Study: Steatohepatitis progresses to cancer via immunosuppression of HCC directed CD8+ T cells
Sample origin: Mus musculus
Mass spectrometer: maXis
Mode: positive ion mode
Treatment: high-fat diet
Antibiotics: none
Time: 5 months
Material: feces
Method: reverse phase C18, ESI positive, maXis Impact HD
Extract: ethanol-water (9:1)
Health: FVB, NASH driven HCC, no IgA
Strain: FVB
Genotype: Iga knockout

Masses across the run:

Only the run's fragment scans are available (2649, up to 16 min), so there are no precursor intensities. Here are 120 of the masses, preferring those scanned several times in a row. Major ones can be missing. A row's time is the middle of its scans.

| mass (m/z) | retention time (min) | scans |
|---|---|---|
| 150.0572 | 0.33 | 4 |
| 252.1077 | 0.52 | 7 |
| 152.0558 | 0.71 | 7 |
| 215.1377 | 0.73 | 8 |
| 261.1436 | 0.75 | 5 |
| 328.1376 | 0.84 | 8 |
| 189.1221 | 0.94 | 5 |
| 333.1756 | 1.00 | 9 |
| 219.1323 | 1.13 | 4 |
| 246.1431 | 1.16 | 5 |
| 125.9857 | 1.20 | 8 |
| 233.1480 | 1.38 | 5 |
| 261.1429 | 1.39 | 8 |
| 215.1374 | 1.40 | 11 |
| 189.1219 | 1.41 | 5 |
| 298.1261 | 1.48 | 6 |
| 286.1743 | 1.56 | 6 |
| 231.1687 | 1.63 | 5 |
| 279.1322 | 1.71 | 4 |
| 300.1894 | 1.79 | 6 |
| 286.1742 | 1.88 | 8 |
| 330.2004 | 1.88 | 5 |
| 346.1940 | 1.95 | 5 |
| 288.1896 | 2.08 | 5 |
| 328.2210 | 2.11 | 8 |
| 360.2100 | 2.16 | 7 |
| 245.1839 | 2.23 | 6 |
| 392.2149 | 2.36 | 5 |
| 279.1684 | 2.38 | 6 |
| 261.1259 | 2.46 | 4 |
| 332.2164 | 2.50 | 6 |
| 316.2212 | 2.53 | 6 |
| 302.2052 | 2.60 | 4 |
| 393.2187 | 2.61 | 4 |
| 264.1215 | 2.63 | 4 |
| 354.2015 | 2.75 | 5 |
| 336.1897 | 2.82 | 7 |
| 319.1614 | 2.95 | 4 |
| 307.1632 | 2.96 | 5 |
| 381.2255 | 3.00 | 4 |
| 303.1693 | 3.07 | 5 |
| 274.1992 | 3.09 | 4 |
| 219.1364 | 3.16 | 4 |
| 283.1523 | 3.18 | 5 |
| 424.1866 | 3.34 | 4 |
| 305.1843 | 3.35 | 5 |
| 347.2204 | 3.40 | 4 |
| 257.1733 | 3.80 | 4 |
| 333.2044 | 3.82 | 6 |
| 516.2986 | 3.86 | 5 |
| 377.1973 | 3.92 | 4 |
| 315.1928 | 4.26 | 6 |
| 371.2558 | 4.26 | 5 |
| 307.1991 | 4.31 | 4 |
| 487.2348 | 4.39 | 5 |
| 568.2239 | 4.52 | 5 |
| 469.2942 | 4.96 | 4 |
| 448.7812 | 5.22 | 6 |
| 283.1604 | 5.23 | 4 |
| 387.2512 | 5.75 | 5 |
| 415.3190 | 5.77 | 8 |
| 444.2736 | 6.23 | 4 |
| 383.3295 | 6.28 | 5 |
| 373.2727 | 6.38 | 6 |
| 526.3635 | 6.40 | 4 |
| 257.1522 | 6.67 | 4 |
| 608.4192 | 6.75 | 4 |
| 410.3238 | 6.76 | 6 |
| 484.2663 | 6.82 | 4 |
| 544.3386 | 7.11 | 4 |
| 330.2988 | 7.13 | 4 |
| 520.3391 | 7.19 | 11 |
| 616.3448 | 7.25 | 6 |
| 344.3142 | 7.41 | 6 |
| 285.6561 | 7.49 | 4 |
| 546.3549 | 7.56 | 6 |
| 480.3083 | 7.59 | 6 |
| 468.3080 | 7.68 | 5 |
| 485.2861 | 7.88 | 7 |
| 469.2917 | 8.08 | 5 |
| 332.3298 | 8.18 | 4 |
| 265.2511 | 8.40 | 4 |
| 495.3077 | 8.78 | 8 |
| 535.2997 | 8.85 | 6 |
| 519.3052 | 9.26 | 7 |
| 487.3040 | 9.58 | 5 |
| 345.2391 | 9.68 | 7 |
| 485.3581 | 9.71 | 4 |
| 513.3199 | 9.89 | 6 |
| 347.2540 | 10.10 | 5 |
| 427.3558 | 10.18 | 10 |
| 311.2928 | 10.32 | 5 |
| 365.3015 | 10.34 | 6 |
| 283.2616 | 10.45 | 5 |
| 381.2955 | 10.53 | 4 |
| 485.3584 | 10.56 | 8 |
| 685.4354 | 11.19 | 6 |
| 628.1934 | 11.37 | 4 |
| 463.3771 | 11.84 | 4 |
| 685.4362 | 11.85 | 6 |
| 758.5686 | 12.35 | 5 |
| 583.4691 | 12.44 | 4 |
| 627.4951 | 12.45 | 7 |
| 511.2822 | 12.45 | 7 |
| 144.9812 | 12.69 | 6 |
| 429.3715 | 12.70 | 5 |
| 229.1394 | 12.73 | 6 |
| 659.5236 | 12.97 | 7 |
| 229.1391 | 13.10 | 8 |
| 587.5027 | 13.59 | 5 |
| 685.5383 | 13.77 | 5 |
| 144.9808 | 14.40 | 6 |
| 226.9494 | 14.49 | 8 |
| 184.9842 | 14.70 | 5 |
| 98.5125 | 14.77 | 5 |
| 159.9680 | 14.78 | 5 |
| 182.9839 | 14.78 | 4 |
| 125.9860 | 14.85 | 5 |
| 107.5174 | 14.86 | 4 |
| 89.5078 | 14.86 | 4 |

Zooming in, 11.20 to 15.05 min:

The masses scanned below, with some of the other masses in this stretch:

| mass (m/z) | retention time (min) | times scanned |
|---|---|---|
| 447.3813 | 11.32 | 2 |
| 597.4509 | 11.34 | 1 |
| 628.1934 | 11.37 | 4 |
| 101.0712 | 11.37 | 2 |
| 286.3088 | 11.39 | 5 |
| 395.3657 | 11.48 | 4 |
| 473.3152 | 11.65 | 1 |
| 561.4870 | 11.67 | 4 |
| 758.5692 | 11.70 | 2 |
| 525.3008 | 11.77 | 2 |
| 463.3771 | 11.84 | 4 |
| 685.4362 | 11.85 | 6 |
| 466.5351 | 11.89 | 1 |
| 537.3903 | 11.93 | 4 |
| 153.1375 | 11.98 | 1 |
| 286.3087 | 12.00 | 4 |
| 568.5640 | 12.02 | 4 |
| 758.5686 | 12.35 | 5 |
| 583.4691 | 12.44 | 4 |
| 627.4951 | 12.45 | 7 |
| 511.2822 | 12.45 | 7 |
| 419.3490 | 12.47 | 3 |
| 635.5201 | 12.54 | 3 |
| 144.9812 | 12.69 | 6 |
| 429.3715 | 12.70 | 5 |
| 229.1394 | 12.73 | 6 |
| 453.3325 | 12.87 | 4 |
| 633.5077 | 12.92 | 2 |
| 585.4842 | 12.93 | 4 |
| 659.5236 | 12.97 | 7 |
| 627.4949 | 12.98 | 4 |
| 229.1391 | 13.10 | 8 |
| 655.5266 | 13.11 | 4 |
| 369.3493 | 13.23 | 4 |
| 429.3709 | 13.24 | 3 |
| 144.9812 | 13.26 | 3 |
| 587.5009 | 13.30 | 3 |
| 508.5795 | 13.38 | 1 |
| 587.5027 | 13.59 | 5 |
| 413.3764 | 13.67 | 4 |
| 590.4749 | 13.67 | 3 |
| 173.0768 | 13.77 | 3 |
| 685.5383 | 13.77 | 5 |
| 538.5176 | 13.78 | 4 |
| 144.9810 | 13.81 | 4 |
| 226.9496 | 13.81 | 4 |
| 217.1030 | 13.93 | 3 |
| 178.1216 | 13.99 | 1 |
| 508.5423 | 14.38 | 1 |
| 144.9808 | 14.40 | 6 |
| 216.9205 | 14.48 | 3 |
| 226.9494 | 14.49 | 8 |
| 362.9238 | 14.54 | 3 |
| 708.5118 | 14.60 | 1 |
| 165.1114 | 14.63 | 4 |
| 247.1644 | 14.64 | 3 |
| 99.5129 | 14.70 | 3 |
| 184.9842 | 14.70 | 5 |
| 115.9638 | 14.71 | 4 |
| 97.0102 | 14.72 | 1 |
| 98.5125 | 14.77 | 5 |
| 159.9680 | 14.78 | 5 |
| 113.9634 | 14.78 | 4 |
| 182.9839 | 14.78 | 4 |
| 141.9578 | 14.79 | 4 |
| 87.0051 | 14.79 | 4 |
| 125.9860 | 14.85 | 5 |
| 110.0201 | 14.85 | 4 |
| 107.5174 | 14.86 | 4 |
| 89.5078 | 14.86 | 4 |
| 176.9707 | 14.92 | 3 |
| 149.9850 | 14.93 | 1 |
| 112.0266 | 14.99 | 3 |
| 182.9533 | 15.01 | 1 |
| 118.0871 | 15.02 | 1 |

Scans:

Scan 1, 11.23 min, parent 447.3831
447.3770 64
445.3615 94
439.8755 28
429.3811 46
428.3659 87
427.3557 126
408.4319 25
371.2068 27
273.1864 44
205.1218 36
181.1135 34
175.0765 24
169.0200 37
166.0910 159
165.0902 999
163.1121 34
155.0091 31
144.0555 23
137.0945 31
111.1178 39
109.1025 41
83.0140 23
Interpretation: [M+H]+ of C29H50O3; a weak lead is Cc1c(C)c2c(c(C)c1O)CCC(C)(CCCC(C)CC(O)CC(C)CCCC(C)C)O2 or something close to it. Confidence 0.52.
Peaks:
  109.1025 C8H13+
  165.0902 C10H13O2+
  447.3770 C29H51O3+ (precursor)

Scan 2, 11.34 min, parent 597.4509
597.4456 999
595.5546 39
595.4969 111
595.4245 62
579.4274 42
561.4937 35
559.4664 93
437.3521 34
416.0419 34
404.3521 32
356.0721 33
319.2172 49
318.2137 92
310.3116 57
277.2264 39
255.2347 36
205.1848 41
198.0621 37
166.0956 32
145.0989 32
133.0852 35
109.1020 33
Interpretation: Tentative composition C38H61O5+. A better scan would help confirm this.

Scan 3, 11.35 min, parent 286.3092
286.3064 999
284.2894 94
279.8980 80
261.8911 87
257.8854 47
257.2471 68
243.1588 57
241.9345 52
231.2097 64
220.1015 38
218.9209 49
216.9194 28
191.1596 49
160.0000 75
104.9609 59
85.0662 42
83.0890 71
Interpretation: Tentative composition C18H40NO+. A better scan would help confirm this.

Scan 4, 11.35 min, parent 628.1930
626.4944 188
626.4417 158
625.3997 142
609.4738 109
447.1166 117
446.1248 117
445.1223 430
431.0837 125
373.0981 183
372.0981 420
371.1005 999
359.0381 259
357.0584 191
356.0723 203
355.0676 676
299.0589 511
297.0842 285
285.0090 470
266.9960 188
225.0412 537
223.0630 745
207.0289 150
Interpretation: Likely siloxane background ion. Confidence 0.95.

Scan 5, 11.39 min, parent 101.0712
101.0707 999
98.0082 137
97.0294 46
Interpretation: Tentative composition C4H9N2O+. A better scan would help confirm this.

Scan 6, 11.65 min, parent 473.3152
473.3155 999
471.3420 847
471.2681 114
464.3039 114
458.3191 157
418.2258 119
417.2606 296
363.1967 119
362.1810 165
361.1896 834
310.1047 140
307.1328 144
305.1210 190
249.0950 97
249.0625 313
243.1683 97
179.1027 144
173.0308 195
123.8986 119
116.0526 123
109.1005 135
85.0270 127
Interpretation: Ion formula C29H46O3P+; adduct and structure open. A better scan would help confirm this. Much of the strong signal is not assigned to this ion.

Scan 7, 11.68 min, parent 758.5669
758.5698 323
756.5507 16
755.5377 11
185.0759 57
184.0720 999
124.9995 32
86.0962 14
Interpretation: phosphatidylcholine; PC 34:2; C42H80NO8P; [M+H]+.
Peaks:
  184.0720 C5H15NO4P+
  758.5698 C42H81NO8P+ (precursor)

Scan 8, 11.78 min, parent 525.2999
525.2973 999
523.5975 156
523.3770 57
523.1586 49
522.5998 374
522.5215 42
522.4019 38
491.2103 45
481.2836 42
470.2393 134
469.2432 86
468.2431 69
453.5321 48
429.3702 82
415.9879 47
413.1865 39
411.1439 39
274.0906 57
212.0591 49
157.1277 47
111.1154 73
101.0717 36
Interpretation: Low-mass fragments fit 111.1154 C8H15+, 101.0717 C4H9N2O+.

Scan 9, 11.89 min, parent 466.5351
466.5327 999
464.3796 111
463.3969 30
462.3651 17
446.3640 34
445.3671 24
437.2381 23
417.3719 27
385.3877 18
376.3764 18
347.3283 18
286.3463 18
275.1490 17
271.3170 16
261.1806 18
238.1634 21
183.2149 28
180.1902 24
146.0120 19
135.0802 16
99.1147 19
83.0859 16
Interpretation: Tentative composition C32H68N+. A better scan would help confirm this.

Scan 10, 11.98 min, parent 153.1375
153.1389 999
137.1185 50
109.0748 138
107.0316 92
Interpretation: Ion formula C9H17N2+; adduct and structure open. Confidence 0.97.
Peaks:
  109.0748 C6H9N2+ (loss of C3H8)
  153.1389 C9H17N2+ (precursor)

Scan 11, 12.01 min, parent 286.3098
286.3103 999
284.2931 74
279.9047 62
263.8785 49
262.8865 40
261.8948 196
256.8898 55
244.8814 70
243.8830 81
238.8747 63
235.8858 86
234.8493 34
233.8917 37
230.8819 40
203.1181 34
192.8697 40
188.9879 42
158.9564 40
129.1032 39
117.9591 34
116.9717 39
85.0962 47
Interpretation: Tentative composition C18H40NO+. A better scan would help confirm this.

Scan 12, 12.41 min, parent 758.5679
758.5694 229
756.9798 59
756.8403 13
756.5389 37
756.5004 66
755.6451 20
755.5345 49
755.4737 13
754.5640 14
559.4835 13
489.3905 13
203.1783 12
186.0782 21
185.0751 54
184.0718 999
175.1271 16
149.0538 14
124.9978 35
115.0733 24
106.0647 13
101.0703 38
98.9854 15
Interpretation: [M+H]+ of PC 34:2, C42H80NO8P (rule-based lipid annotation).
Peaks:
  184.0718 C5H15NO4P+
  758.5694 C42H81NO8P+ (precursor)

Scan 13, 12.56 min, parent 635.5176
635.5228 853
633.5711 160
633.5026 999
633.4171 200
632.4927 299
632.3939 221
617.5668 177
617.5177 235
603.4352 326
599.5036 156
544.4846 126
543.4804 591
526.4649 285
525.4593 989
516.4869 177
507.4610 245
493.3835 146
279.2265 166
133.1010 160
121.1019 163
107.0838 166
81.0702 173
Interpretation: Tentative composition C39H71O6+. A better scan would help confirm this.

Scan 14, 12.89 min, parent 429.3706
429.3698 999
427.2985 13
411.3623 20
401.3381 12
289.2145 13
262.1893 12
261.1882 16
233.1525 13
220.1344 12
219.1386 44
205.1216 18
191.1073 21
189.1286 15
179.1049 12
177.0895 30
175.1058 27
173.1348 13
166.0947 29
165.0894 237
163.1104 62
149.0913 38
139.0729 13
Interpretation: Ion formula C29H49O2+; adduct and structure open. Confidence 0.98. Class: Prenol lipids.
Peaks:
  139.0729 C8H11O2+
  163.1104 C11H15O+
  165.0894 C10H13O2+
  177.0895 C11H13O2+
  179.1049 C11H15O2+
  189.1286 C13H17O+
  191.1073 C12H15O2+
  205.1216 C13H17O2+
  219.1386 C14H19O2+
  233.1525 C15H21O2+
  289.2145 C19H29O2+
  401.3381 C27H45O2+ (loss of C2H4)
  411.3623 C29H47O+ (loss of H2O)
  429.3698 C29H49O2+ (precursor)
Chance of each structure for C29H48O2 [M+H]+:
  Cc1c(C)c2c(c(C)c1O)CCC(C)(C=CCC(C)CCCC(C)CCCC(C)C)O2, p=0.26
  other, p=0.74

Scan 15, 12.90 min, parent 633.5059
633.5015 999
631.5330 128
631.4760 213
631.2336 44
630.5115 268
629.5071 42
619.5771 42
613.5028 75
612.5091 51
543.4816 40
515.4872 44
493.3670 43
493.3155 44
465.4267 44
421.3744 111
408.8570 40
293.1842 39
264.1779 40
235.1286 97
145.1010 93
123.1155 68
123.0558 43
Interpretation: Tentative composition C37H70NaO6+. This ion alone may not settle the call.

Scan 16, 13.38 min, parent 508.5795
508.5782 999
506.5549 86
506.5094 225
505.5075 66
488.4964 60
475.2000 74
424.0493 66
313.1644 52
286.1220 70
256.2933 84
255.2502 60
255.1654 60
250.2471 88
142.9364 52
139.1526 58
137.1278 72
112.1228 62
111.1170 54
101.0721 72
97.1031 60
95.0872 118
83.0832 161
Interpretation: Low-mass fragments fit 111.1170 C8H15+, 101.0721 C4H9N2O+.

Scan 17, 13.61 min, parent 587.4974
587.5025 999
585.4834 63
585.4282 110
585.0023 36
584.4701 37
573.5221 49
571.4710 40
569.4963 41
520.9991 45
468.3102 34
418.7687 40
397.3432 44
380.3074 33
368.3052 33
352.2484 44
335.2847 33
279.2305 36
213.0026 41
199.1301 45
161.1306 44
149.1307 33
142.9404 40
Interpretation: Tentative composition C38H67O4+. A better scan would help confirm this.

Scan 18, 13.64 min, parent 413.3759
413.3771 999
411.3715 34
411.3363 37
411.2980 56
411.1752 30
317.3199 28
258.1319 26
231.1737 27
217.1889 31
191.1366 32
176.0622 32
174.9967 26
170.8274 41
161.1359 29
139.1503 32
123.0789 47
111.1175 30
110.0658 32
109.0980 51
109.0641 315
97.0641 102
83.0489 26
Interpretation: Likely formula C29H48O ([M+H]+, ion C29H49O+). Confidence 0.70.
Peaks:
  83.0489 C5H7O+
  97.0641 C6H9O+
  109.0641 C7H9O+
  111.1175 C8H15+
  123.0789 C8H11O+
  231.1737 C16H23O+
  317.3199 C23H41+ (loss of C6H8O)
  413.3771 C29H49O+ (precursor)
Chance of each structure for C29H48O [M+H]+:
  CC(C)CCCC(C)C1CCC2C3C(CCC12C)C1(C)CCC(=O)C=C1CC3(C)C, p=0.08
  CCC1CC2=CC(=O)CCC2(C)C2CCC3(C)C(C(C)CCCC(C)C)CCC3C12, p=0.07
  CC(C)C(C)CCC(C)C1CCC2C3C(C)CC4=CC(=O)CCC4(C)C3CCC12C, p=0.05
  other, p=0.80

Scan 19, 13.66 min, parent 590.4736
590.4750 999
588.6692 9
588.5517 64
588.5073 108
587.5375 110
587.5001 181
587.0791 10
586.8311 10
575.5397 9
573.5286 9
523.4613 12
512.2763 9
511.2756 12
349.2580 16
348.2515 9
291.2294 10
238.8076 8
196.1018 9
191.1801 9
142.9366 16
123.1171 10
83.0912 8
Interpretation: Tentative composition C34H65NNaO5+. A better scan would help confirm this.

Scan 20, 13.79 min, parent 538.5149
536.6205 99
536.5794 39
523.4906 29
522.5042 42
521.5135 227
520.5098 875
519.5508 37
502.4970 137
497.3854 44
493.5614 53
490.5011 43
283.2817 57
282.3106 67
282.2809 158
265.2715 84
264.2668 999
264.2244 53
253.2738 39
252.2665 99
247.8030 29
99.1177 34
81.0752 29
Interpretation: Cer 18:1;O2/16:0, C34H67NO3, [M+H]+; ceramide by its class-specific fragments. Double-bond positions are not determined.
Peaks:
  252.2665 C17H34N+
  264.2668 C18H34N+
  282.2809 C18H36NO+
  490.5011 C33H64NO+ (loss of CH4O2)
  502.4970 C34H64NO+ (loss of 2 H2O)
  520.5098 C34H66NO2+ (loss of H2O)

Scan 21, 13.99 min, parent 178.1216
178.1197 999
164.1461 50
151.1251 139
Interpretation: Tentative composition C11H16NO+. A better scan would help confirm this.

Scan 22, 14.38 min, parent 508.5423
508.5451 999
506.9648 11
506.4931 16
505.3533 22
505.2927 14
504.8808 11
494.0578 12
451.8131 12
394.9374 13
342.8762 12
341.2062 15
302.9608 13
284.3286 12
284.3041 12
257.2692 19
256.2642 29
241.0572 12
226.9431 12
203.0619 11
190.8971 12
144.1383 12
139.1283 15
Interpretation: Tentative composition C34H70NO+.

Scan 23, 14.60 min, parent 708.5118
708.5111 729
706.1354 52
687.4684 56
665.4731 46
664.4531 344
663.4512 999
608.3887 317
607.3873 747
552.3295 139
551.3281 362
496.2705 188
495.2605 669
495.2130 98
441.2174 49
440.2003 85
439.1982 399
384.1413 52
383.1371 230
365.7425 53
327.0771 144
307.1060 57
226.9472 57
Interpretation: Tentative formulas, best first: C37H75NO9P+ 0.28. Losses from the precursor: C2H7N to 663.4512.

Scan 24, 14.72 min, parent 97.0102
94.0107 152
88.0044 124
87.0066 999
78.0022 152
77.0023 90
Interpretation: Tentative composition C2H3F2O2+. A better scan would help confirm this. Much of the strong signal is not assigned to this ion.

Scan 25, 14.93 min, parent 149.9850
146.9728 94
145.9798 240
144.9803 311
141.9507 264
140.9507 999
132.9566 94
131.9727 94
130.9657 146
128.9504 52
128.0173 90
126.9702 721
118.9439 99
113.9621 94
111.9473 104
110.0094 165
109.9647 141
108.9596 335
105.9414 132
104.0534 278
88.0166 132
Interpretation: Likely inorganic or metal-containing ion. Confidence 0.80.

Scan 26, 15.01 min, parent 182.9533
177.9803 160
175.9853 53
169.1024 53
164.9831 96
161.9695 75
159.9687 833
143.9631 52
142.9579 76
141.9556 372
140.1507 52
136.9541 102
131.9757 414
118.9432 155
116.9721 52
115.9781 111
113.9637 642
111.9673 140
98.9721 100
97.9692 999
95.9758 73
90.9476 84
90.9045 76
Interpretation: Likely inorganic or metal-containing ion. Confidence 0.80.

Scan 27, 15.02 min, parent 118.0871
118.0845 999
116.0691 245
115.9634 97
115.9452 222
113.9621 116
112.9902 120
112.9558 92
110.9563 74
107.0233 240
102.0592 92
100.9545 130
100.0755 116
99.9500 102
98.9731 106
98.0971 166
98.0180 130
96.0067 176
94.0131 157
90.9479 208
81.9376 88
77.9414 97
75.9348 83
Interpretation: Tentative composition C5H12NO2+. A better scan would help confirm this. Much of the strong signal is not assigned to this ion.

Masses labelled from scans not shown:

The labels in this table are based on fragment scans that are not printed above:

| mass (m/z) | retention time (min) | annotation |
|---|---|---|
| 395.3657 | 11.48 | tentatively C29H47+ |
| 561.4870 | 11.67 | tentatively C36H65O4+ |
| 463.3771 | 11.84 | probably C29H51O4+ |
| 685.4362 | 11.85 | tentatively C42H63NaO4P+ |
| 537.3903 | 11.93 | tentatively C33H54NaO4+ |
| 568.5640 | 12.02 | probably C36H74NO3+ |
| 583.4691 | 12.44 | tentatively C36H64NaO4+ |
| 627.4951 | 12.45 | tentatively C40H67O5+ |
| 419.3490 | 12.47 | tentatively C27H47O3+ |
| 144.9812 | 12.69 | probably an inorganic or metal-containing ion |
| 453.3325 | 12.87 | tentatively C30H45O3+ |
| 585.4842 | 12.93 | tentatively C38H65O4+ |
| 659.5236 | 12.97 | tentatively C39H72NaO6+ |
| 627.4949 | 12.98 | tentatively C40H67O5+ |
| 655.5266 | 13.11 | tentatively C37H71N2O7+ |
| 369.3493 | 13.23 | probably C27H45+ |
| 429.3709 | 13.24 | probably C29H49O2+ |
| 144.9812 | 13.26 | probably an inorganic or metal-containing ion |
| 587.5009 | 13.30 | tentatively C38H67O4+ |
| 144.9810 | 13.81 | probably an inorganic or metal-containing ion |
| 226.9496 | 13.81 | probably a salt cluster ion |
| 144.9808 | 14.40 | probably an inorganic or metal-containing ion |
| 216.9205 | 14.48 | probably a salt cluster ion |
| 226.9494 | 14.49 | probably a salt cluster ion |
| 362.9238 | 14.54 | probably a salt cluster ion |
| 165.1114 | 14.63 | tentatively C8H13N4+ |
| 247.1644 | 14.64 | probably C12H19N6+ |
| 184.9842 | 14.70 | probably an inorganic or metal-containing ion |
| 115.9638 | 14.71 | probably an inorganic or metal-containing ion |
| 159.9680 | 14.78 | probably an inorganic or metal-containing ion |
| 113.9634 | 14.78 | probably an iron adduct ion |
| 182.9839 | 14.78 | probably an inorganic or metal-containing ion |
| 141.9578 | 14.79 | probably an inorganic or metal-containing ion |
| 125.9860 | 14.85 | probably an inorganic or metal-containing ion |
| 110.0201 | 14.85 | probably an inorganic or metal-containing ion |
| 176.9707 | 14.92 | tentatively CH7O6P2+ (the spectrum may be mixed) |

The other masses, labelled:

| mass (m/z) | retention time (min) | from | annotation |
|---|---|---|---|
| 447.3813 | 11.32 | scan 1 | tentatively Cc1c(C)c2c(c(C)c1O)CCC(C)(CCCC(C)CC(O)CC(C)CCCC(C)C)O2 or an isomer, C29H50O3 [M+H]+ |
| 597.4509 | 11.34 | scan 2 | tentatively C38H61O5+ |
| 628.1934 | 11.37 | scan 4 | probably a siloxane background ion |
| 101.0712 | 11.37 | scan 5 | tentatively C4H9N2O+ |
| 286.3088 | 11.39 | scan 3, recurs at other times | tentatively C18H40NO+ (perhaps background, or a peak's tail) |
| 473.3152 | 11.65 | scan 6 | probably C29H46O3P+ (the spectrum may be mixed) |
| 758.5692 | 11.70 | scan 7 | PC 34:2, C42H80NO8P [M+H]+ |
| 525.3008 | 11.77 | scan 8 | unknown |
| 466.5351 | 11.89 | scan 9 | tentatively C32H68N+ |
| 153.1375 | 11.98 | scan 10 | C9H17N2+ |
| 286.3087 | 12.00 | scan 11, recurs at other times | tentatively C18H40NO+ (perhaps background, or a peak's tail) |
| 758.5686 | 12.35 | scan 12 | PC 34:2, C42H80NO8P [M+H]+ |
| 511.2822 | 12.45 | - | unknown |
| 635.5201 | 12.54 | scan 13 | tentatively C39H71O6+ |
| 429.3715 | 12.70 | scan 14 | C29H49O2+ |
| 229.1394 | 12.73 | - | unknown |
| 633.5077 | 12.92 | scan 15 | tentatively C37H70NaO6+ |
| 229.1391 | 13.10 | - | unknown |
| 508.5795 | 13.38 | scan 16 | unknown |
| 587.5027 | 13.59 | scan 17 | tentatively C38H67O4+ |
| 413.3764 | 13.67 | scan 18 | probably C29H48O [M+H]+ |
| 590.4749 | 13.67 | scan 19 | tentatively C34H65NNaO5+ |
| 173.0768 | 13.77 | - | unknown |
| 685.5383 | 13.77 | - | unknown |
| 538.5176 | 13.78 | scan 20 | Cer 18:1;O2/16:0, C34H67NO3 [M+H]+ |
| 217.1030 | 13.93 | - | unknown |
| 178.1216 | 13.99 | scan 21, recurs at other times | tentatively C11H16NO+ (perhaps background, or a peak's tail) |
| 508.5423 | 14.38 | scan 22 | tentatively C34H70NO+ |
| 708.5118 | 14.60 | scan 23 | unknown |
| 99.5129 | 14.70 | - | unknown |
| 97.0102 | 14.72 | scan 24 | tentatively C2H3F2O2+ (the spectrum may be mixed) |
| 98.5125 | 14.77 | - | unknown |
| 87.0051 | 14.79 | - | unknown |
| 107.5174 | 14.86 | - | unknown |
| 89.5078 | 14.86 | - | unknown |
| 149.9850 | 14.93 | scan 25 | probably an inorganic or metal-containing ion |
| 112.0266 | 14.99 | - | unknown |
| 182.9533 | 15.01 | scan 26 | probably an inorganic or metal-containing ion |
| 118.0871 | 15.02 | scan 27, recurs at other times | tentatively C5H12NO2+ (the spectrum may be mixed) (perhaps background, or a peak's tail) |